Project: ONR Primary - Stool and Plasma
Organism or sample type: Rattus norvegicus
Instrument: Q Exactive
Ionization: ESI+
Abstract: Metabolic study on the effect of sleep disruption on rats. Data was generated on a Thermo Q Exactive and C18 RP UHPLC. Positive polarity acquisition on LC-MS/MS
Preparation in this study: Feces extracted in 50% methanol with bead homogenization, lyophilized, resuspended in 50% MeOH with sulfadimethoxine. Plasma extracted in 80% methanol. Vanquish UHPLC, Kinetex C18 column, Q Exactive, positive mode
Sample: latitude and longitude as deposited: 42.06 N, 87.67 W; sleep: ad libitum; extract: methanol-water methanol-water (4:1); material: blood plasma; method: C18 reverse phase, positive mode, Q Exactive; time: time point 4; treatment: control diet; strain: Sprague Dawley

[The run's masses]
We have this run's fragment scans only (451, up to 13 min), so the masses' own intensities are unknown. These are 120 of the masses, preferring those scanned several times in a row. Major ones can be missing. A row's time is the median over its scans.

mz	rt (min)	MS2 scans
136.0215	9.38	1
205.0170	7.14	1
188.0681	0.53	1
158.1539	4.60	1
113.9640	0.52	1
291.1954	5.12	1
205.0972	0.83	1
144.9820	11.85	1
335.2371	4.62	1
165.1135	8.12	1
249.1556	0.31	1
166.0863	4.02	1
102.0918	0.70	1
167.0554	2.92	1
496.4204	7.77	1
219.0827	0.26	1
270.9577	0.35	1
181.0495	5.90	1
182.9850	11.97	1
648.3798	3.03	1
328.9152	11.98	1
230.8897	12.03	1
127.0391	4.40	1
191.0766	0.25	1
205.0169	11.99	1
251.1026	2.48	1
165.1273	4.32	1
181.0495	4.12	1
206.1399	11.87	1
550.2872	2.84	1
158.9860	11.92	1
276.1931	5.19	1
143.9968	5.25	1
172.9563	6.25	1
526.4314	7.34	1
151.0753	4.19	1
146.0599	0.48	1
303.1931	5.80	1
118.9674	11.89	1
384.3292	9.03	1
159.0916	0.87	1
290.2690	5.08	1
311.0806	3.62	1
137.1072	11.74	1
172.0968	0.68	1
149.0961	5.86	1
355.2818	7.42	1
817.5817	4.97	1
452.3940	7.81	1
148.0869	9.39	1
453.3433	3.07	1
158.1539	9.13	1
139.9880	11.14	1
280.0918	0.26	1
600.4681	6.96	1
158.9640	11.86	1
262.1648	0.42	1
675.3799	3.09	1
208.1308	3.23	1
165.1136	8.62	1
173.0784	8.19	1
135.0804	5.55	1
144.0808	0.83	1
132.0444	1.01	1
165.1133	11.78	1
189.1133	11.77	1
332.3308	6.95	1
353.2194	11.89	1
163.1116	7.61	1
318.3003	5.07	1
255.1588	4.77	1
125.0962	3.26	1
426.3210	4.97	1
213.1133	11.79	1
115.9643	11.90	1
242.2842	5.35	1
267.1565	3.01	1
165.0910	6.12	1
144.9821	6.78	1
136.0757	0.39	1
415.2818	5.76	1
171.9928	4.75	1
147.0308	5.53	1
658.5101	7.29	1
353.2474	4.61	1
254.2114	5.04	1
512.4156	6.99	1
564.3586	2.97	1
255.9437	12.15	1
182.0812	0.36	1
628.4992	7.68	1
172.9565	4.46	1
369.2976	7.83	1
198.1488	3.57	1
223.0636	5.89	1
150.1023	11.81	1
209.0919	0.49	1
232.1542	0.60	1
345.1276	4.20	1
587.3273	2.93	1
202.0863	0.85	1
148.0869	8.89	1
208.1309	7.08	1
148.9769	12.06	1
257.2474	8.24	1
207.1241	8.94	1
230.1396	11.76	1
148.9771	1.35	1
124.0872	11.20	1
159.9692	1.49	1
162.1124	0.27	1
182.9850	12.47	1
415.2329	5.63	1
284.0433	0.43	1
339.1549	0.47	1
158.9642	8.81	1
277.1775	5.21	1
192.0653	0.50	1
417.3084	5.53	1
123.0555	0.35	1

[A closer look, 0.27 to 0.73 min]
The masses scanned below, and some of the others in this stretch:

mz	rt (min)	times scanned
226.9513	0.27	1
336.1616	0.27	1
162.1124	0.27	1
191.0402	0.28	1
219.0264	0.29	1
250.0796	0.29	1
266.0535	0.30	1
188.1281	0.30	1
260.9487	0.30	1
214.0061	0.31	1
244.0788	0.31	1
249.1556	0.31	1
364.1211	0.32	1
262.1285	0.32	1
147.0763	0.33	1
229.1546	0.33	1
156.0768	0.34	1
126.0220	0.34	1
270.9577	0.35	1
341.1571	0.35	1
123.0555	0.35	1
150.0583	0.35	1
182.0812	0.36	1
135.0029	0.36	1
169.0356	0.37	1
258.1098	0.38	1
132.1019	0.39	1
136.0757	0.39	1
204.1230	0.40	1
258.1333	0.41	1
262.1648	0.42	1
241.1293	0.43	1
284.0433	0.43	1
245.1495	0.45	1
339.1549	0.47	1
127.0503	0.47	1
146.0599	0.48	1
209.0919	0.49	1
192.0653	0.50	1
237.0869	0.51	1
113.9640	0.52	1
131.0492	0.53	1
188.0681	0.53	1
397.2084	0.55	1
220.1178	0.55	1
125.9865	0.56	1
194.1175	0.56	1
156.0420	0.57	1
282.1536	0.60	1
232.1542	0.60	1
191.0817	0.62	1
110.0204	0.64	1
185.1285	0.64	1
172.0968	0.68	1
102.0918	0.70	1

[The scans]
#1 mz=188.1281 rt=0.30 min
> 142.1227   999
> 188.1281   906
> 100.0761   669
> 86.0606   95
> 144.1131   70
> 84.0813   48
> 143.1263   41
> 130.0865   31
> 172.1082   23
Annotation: Ion C9H18NO3+, likely [M+H]+ of C9H17NO3; structure open. (p = 0.89).
Peaks:
- 84.0813 = C5H10N+
- 86.0606 = C4H8NO+
- 100.0761 = C5H10NO+
- 142.1227 = C8H16NO+
- 188.1281 = precursor

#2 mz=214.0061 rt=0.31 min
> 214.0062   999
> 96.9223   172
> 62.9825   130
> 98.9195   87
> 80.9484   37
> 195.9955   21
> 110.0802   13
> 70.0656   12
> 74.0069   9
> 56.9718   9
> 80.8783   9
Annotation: Likely inorganic or metal-containing ion. (p = 0.80)

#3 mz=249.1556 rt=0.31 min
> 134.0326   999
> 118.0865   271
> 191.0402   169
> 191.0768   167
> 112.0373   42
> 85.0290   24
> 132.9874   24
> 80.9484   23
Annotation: Tentative composition C9H21N4O4+. Another ion of the same compound would help confirm this. (p = 0.64).
Peaks:
- 118.0865 = C5H12NO2+

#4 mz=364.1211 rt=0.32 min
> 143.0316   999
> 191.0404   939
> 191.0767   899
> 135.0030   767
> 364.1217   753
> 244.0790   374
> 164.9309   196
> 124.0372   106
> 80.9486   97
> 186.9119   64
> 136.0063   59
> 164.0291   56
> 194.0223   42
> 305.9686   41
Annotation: Ion formula C12H23NNaO10+; adduct and structure open. Another ion of the same compound would help confirm this. (p = 0.97).
Peaks:
- 124.0372 = C4H7NNaO2+
- 143.0316 = C4H8NaO4+
- 244.0790 = C8H15NNaO6+
- 364.1217 = precursor

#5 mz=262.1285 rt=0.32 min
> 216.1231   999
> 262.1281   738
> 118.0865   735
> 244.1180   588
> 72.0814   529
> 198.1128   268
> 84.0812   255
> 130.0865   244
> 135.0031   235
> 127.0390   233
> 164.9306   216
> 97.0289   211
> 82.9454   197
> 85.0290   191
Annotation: Tentative composition C11H20NO6+. (p = 0.76).
Peaks:
- 72.0814 = C4H10N+
- 84.0812 = C5H10N+
- 85.0290 = C4H5O2+
- 97.0289 = C5H5O2+
- 118.0865 = C5H12NO2+
- 127.0390 = C6H7O3+
- 130.0865 = C6H12NO2+
- 198.1128 = C10H16NO3+
- 216.1231 = C10H18NO4+
- 244.1180 = C11H18NO5+
- 262.1281 = precursor
Chance of each structure for C11H21NO7 [M+H-H2O]+:
- 0.18 N-(1-Deoxy-1-fructosyl)valine, CC(C)C(NCC1(O)OC(CO)C(O)C1O)C(=O)O
- 0.06 CC(C)C(NCC(=O)C(O)C(O)C(O)CO)C(=O)O
- 0.76 not listed

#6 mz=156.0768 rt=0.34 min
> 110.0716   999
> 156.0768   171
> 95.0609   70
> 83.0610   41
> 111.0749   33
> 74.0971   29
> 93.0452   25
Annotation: Best structure, with high confidence: histidine, NC(Cc1c[nH]cn1)C(=O)O (C6H9N3O2, [M+H]+). (p = 0.91). Class: Carboxylic acids and derivatives.
Peaks:
- 83.0610 = C4H7N2+
- 95.0609 = C5H7N2+
- 110.0716 = C5H8N3+ histidine immonium
- 156.0768 = precursor
Chance of each structure for C6H9N3O2 [M+H]+:
- 0.91 histidine, NC(Cc1c[nH]cn1)C(=O)O
- 0.09 not listed

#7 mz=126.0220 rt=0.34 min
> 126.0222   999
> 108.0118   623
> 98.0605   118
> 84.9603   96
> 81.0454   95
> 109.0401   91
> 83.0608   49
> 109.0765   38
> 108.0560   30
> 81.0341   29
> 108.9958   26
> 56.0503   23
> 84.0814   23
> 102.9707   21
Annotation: Best structure, with high confidence: Taurine, NCCS(=O)(=O)O (C2H7NO3S, [M+H]+). (p = 0.93).
Peaks:
- 108.0118 = C2H6NO2S+
- 108.9958 = C2H5O3S+
- 126.0222 = precursor
Chance of each structure for C2H7NO3S [M+H]+:
- 0.93 Taurine, NCCS(=O)(=O)O
- 0.07 not listed

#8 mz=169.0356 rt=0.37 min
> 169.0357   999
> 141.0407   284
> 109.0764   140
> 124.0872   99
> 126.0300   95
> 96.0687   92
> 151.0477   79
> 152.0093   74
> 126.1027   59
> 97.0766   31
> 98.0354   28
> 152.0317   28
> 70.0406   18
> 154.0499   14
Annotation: [M+H]+ of C5H4N4O3, probably Uric acid, O=c1[nH]c(=O)c2[nH]c(O)nc2[nH]1.

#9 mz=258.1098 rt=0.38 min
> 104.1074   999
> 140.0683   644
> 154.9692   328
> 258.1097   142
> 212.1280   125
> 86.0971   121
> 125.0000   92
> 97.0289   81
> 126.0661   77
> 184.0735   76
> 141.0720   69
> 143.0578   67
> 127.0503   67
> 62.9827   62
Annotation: Ion formula C8H21NO6P+; adduct and structure open. (p = 1.00). Class: Glycerophospholipids.
Peaks:
- 86.0971 = C5H12N+
- 97.0289 = C5H5O2+
- 104.1074 = C5H14NO+
- 125.0000 = C2H6O4P+
- 184.0735 = C5H15NO4P+
- 258.1097 = precursor

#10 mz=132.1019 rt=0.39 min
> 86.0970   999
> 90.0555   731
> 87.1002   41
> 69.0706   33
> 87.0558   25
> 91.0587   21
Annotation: Tentatively Leucine, CC(C)CC(N)C(=O)O or a related isomer (C6H13NO2, [M+H]+). (p = 0.55).
Peaks:
- 86.0970 = C5H12N+
- 90.0555 = C3H8NO2+

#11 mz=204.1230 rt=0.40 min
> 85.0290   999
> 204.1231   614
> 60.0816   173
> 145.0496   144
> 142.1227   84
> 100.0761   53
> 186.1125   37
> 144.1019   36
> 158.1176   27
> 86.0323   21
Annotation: Ion formula C9H18NO4+; adduct and structure open. (p = 1.00).
Peaks:
- 60.0816 = C3H10N+
- 85.0290 = C4H5O2+
- 100.0761 = C5H10NO+
- 142.1227 = C8H16NO+
- 145.0496 = C6H9O4+
- 204.1231 = precursor

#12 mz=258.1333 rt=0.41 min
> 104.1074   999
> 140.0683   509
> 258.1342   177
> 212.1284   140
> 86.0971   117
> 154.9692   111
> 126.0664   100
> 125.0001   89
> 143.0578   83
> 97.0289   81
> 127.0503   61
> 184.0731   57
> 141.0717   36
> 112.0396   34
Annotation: Ion formula C12H20NO5+; adduct and structure open. (p = 0.97). Class: Carboxylic acids and derivatives. A better scan would help confirm this.
Peaks:
- 86.0971 = C5H12N+
- 97.0289 = C5H5O2+
- 104.1074 = C5H14NO+
- 212.1284 = C11H18NO3+
- 258.1342 = precursor

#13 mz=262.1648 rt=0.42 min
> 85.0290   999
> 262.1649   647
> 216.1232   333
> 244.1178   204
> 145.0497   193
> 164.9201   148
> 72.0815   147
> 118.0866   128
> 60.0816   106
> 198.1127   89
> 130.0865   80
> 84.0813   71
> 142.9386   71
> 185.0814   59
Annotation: [M+H]+ of CAR 5:0;O, C12H23NO5 (rule-based lipid annotation).
Peaks:
- 60.0816 = C3H10N+
- 72.0815 = C4H10N+
- 84.0813 = C5H10N+
- 85.0290 = C4H5O2+
- 118.0866 = C5H12NO2+
- 130.0865 = C6H12NO2+
- 145.0497 = C6H9O4+
- 185.0814 = C9H13O4+
- 198.1127 = C10H16NO3+
- 216.1232 = C10H18NO4+
- 262.1649 = precursor

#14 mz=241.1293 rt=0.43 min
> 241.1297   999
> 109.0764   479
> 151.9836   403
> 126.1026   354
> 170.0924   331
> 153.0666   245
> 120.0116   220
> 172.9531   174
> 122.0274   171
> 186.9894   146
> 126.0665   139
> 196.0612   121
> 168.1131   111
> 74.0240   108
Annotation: By mass alone: 170.0924 C7H12N3O2+, 168.1131 C8H14N3O+, 153.0666 C7H9N2O2+, 126.1026 C6H12N3+, 126.0665 C5H8N3O+, 109.0764 C6H9N2+, 74.0240 C2H4NO2+.

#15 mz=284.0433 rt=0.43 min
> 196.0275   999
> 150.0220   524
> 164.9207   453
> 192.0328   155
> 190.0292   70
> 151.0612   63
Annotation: Tentative composition C8H14NO8S+. (p = 0.70).
Peaks:
- 150.0220 = C4H8NO3S+
- 151.0612 = C5H11O5+
- 192.0328 = C6H10NO4S+
- 196.0275 = C5H10NO5S+

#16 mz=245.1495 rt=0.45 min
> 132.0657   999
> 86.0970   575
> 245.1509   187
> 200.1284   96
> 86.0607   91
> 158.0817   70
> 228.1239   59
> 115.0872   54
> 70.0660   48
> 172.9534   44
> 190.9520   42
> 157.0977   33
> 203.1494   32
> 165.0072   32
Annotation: Tentatively CC(C)CC(N)C(=O)N1CC(O)CC1C(=O)O or a related isomer (C11H20N2O4, [M+H]+). (p = 0.68). Class: Carboxylic acids and derivatives.
Peaks:
- 70.0660 = C4H8N+
- 86.0607 = C4H8NO+
- 86.0970 = C5H12N+
- 115.0872 = C5H11N2O+
- 132.0657 = C5H10NO3+
- 158.0817 = C7H12NO3+
- 200.1284 = C10H18NO3+
- 228.1239 = C11H18NO4+
- 245.1509 = precursor

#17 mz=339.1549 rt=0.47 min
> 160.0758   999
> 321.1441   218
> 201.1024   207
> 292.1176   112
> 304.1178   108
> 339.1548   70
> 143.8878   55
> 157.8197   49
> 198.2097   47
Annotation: Ion C16H23N2O6+, likely [M+H]+ of C16H22N2O6; structure open. (p = 0.97).
Peaks:
- 160.0758 = C10H10NO+
- 201.1024 = C12H13N2O+
- 304.1178 = C16H18NO5+
- 339.1548 = precursor
Chance of each structure for C16H22N2O6 [M+H]+:
- 0.11 Oc1ccc2[nH]cc(CCNCC3(O)OCC(O)C(O)C3O)c2c1
- 0.04 OCC1OC(O)C(NCCc2c[nH]c3ccc(O)cc23)C(O)C1O (in silico)
- 0.04 OCC1OC(NCCc2c[nH]c3ccc(O)cc23)C(O)C(O)C1O (in silico)
- 0.81 not listed

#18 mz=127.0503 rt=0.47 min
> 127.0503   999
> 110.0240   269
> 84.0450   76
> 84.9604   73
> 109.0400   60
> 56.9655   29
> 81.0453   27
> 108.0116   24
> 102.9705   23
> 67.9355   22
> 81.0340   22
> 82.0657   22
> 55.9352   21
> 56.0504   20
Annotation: [M+H]+ of C5H6N2O2, probably Thymine, Cc1cnc(O)nc1O. (p = 0.81). Class: Diazines.
Peaks:
- 56.0504 = C3H6N+
- 81.0453 = C4H5N2+
- 84.0450 = C4H6NO+
- 109.0400 = C5H5N2O+
- 110.0240 = C5H4NO2+
- 127.0503 = precursor
Chance of each structure for C5H6N2O2 [M+H]+:
- 0.81 Thymine, Cc1cnc(O)nc1O
- 0.03 5-methyl-1,2-dihydropyridazine-3,4-dione, Cc1c[nH][nH]c(=O)c1=O
- 0.16 not listed

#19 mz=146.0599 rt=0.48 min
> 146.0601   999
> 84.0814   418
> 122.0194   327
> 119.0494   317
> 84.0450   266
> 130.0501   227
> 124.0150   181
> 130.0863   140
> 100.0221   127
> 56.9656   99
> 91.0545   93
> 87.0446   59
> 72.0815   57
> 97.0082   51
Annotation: Ion formula C9H8NO+; adduct and structure open. A better scan would help confirm this.

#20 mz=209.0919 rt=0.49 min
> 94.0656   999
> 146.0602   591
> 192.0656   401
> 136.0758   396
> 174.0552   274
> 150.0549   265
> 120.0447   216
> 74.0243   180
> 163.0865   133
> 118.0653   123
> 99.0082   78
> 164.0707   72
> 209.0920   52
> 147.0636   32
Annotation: [M+H]+, C10H12N2O3, Nc1ccccc1C(=O)CC(N)C(=O)O, Kynurenine [level 2].
Peaks:
- 74.0243 = C2H4NO2+
- 94.0656 = C6H8N+
- 99.0082 = C4H3O3+
- 118.0653 = C8H8N+
- 120.0447 = C7H6NO+
- 136.0758 = C8H10NO+
- 146.0602 = C9H8NO+
- 150.0549 = C8H8NO2+
- 163.0865 = C9H11N2O+
- 164.0707 = C9H10NO2+
- 174.0552 = C10H8NO2+
- 192.0656 = C10H10NO3+
- 209.0920 = precursor

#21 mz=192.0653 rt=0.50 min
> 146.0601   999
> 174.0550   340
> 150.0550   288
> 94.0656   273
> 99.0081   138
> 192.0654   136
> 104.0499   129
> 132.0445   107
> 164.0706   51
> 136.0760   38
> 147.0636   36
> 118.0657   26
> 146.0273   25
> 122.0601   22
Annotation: Appears at about the same time as scan 20, and together they fit one molecule, C10H12N2O3, as [M+H]+ there and [M+H-NH3]+ here. The ion is then C10H10NO3+.
Peaks:
- 94.0656 = C6H8N+
- 99.0081 = C4H3O3+
- 104.0499 = C7H6N+
- 132.0445 = C8H6NO+
- 146.0601 = C9H8NO+
- 150.0550 = C8H8NO2+
- 164.0706 = C9H10NO2+
- 174.0550 = C10H8NO2+
- 192.0654 = precursor

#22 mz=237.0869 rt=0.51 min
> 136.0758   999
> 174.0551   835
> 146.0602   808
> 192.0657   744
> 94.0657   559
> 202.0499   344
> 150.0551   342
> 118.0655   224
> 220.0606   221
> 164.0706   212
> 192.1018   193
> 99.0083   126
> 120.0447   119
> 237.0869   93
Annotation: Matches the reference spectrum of Formylkynurenine. Formula C11H12N2O4, ion [M+H]+, structure NC(CC(=O)c1ccccc1NC=O)C(=O)O.
Peaks:
- 94.0657 = C6H8N+
- 99.0083 = C4H3O3+
- 118.0655 = C8H8N+
- 120.0447 = C7H6NO+
- 136.0758 = C8H10NO+
- 146.0602 = C9H8NO+
- 150.0551 = C8H8NO2+
- 164.0706 = C9H10NO2+
- 174.0551 = C10H8NO2+
- 192.0657 = C10H10NO3+
- 202.0499 = C11H8NO3+
- 220.0606 = C11H10NO4+
- 237.0869 = precursor

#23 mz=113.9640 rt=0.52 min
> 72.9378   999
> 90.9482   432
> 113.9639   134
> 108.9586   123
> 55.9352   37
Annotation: Likely iron adduct ion: FeC2H4NO+. (p = 0.97)

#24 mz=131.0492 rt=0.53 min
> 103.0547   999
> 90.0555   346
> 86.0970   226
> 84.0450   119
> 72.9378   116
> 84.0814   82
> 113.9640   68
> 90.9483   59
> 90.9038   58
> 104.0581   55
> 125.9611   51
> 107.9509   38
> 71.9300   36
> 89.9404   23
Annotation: Mass differences fit CO to 103.0547. By mass alone: 103.0547 C8H7+, 84.0814 C5H10N+.

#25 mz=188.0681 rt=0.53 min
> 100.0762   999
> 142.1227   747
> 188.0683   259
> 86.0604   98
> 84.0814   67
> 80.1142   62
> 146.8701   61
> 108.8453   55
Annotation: [M+Na]+ of C9H11NO2, probably Phenylalanine, NC(Cc1ccccc1)C(=O)O. Another ion of the same compound would help confirm this. (p = 0.82).
Peaks:
- 84.0814 = C5H10N+
- 86.0604 = C4H8NO+
- 100.0762 = C5H10NO+
- 188.0683 = precursor

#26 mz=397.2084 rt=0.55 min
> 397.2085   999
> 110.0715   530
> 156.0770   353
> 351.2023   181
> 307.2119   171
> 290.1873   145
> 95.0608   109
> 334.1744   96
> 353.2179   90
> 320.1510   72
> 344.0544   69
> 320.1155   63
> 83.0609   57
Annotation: Ion C18H29N4O6+, likely [M+H]+ of C18H28N4O6; structure open. (p = 0.75).
Peaks:
- 83.0609 = C4H7N2+
- 95.0608 = C5H7N2+
- 110.0715 = C5H8N3+
- 156.0770 = C6H10N3O2+
- 290.1873 = C16H24N3O2+
- 397.2085 = precursor

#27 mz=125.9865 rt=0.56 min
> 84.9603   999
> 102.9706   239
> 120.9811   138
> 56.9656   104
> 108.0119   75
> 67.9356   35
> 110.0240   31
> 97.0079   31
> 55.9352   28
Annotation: Likely calcium adduct ion: CaC3H4NO2+. (p = 0.65)

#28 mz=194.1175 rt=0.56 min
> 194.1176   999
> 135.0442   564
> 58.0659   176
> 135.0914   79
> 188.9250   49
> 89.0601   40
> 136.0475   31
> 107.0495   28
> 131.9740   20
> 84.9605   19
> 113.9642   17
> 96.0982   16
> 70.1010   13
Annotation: Tentatively (4-carboxyphenyl)methyl-trimethylazanium, C[N+](C)(C)Cc1ccc(C(=O)O)cc1 (C11H16NO2, [M]+). (p = 0.55).
Peaks:
- 58.0659 = C3H8N+
- 107.0495 = C7H7O+
- 135.0442 = C8H7O2+
- 194.1176 = precursor
Chance of each structure for C11H16NO2 [M]+:
- 0.55 (4-carboxyphenyl)methyl-trimethylazanium, C[N+](C)(C)Cc1ccc(C(=O)O)cc1
- 0.06 (3-carboxyphenyl)methyl-trimethylazanium, C[N+](C)(C)Cc1cccc(C(=O)O)c1
- 0.39 not listed

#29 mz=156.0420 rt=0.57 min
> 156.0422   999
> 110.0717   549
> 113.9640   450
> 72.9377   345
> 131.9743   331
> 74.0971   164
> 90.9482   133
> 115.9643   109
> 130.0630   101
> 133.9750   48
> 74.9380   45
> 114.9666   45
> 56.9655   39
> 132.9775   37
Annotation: Unknown.

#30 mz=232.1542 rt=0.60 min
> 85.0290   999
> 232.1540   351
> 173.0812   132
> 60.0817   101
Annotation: Ion formula C11H22NO4+; adduct and structure open. (p = 1.00). Class: Fatty Acyls.
Peaks:
- 60.0817 = C3H10N+
- 85.0290 = C4H5O2+
- 173.0812 = C8H13O4+
- 232.1540 = precursor

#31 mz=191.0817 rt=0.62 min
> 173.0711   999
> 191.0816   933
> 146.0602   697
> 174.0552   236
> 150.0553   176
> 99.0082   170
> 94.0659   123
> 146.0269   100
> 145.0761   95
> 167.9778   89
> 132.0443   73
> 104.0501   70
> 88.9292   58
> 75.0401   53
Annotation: Ion formula C10H11N2O2+; adduct and structure open. (p = 1.00).
Peaks:
- 94.0659 = C6H8N+
- 104.0501 = C7H6N+
- 132.0443 = C8H6NO+
- 145.0761 = C9H9N2+
- 146.0602 = C9H8NO+
- 150.0553 = C8H8NO2+
- 173.0711 = C10H9N2O+
- 174.0552 = C10H8NO2+
- 191.0816 = precursor
Chance of each structure for C10H12N2O3 [M+H-H2O]+:
- 0.17 Kynurenine, Nc1ccccc1C(=O)CC(N)C(=O)O
- 0.83 not listed

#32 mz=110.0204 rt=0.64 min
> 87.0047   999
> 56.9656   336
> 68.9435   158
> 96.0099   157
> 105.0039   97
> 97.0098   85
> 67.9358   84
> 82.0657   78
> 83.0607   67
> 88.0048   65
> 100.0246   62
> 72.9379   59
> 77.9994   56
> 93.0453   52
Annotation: Likely inorganic or metal-containing ion. A better scan would help confirm this. (p = 0.90)

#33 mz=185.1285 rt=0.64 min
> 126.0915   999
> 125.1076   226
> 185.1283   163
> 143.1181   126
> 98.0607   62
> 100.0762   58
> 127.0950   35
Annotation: Ion C9H17N2O2+, likely [M+H]+ of C9H16N2O2; structure open. (p = 0.88).
Peaks:
- 98.0607 = C5H8NO+
- 100.0762 = C5H10NO+
- 125.1076 = C7H13N2+
- 126.0915 = C7H12NO+
- 143.1181 = C7H15N2O+
- 185.1283 = precursor
Chance of each structure for C9H16N2O2 [M+H]+:
- 0.44 N-[3-(2-oxopyrrolidin-1-yl)propyl]acetamide, CC(=O)NCCCN1CCCC1=O
- 0.56 not listed

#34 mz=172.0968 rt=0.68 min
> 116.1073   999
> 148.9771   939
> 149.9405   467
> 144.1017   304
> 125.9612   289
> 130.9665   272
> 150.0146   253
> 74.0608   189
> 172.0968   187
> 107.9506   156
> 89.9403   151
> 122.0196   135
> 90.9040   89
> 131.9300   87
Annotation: Ion C8H14NO3+, likely [M+H]+ of C8H13NO3; structure open. Much of the strong signal is not assigned to this ion.

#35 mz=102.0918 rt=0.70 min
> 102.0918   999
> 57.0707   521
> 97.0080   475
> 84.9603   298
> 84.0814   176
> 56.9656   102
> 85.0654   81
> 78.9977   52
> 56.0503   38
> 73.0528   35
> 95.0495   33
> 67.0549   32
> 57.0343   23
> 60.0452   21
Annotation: Mass differences fit NH3 to 85.0654, H2O to 84.0814, CH3NO to 57.0707. By mass alone: 85.0654 C5H9O+, 84.0814 C5H10N+.

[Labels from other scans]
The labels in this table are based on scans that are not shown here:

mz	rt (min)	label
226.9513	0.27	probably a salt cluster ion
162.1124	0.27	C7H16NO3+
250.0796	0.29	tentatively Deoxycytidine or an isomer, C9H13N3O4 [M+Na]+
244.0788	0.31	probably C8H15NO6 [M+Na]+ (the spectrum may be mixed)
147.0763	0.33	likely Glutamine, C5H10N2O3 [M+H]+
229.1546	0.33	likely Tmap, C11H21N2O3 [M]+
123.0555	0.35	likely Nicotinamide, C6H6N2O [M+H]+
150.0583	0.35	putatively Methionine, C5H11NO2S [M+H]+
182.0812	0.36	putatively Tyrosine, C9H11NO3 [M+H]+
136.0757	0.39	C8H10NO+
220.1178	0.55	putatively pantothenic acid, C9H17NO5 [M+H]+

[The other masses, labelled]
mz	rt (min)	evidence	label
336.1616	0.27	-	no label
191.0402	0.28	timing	probably [M+2Na-H]+ of the molecule that gives 147.0763 (likely Glutamine)
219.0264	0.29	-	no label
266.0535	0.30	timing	probably [M+K]+ of the molecule that gives 250.0796 (tentatively Deoxycytidine or an isomer)
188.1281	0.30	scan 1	probably C9H17NO3 [M+H]+
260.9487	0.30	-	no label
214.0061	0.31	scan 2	probably an inorganic or metal-containing ion
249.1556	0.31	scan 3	tentatively C9H21N4O4+
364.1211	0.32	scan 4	probably C12H23NNaO10+
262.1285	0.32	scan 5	tentatively C11H20NO6+
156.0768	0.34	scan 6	histidine, C6H9N3O2 [M+H]+
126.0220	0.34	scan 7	Taurine, C2H7NO3S [M+H]+
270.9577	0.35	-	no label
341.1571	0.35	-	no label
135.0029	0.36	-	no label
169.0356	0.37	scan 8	likely Uric acid, C5H4N4O3 [M+H]+
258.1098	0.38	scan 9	C8H21NO6P+
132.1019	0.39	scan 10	tentatively Leucine or an isomer, C6H13NO2 [M+H]+
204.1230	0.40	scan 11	C9H18NO4+
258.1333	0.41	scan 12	probably C12H20NO5+
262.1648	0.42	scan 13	CAR 5:0;O, C12H23NO5 [M+H]+
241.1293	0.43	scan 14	no label
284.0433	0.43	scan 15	tentatively C8H14NO8S+
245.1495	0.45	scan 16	tentatively CC(C)CC(N)C(=O)N1CC(O)CC1C(=O)O or an isomer, C11H20N2O4 [M+H]+
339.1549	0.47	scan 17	probably C16H22N2O6 [M+H]+
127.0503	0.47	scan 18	likely Thymine, C5H6N2O2 [M+H]+
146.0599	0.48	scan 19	probably C9H8NO+
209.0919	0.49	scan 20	putatively Kynurenine, C10H12N2O3 [M+H]+
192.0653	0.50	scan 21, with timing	probably [M+H-NH3]+ of the molecule that gives 209.0919 (putatively Kynurenine)
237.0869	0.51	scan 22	putatively Formylkynurenine, C11H12N2O4 [M+H]+
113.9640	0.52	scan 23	probably an iron adduct ion
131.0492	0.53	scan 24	no label
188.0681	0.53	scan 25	likely Phenylalanine, C9H11NO2 [M+Na]+
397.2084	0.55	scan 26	probably C18H28N4O6 [M+H]+
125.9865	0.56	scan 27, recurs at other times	probably a calcium adduct ion (perhaps background, or a peak's tail)
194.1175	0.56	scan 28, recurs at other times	tentatively (4-carboxyphenyl)methyl-trimethylazanium, C11H16NO2 [M]+, usually a lab contaminant (perhaps background, or a peak's tail)
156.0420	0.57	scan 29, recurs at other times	no label (perhaps background, or a peak's tail)
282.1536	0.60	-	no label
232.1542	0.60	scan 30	C11H22NO4+
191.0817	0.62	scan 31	C10H11N2O2+
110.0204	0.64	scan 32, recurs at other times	probably an inorganic or metal-containing ion (perhaps background, or a peak's tail)
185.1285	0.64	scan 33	probably C9H16N2O2 [M+H]+
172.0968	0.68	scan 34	probably C8H13NO3 [M+H]+ (the spectrum may be mixed)
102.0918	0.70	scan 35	no label

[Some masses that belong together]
- At 0.29 min, 2 masses probably come from one molecule, tentatively Deoxycytidine or an isomer (C9H13N3O4): 250.0796 [M+Na]+ and 266.0535 [M+K]+.
- At 0.33 min, 2 masses probably come from one molecule, likely Glutamine (C5H10N2O3): 147.0763 [M+H]+ and 191.0402 [M+2Na-H]+.
- At 0.49 min, 2 masses probably come from one molecule, putatively Kynurenine (C10H12N2O3): 209.0919 [M+H]+ and 192.0653 [M+H-NH3]+.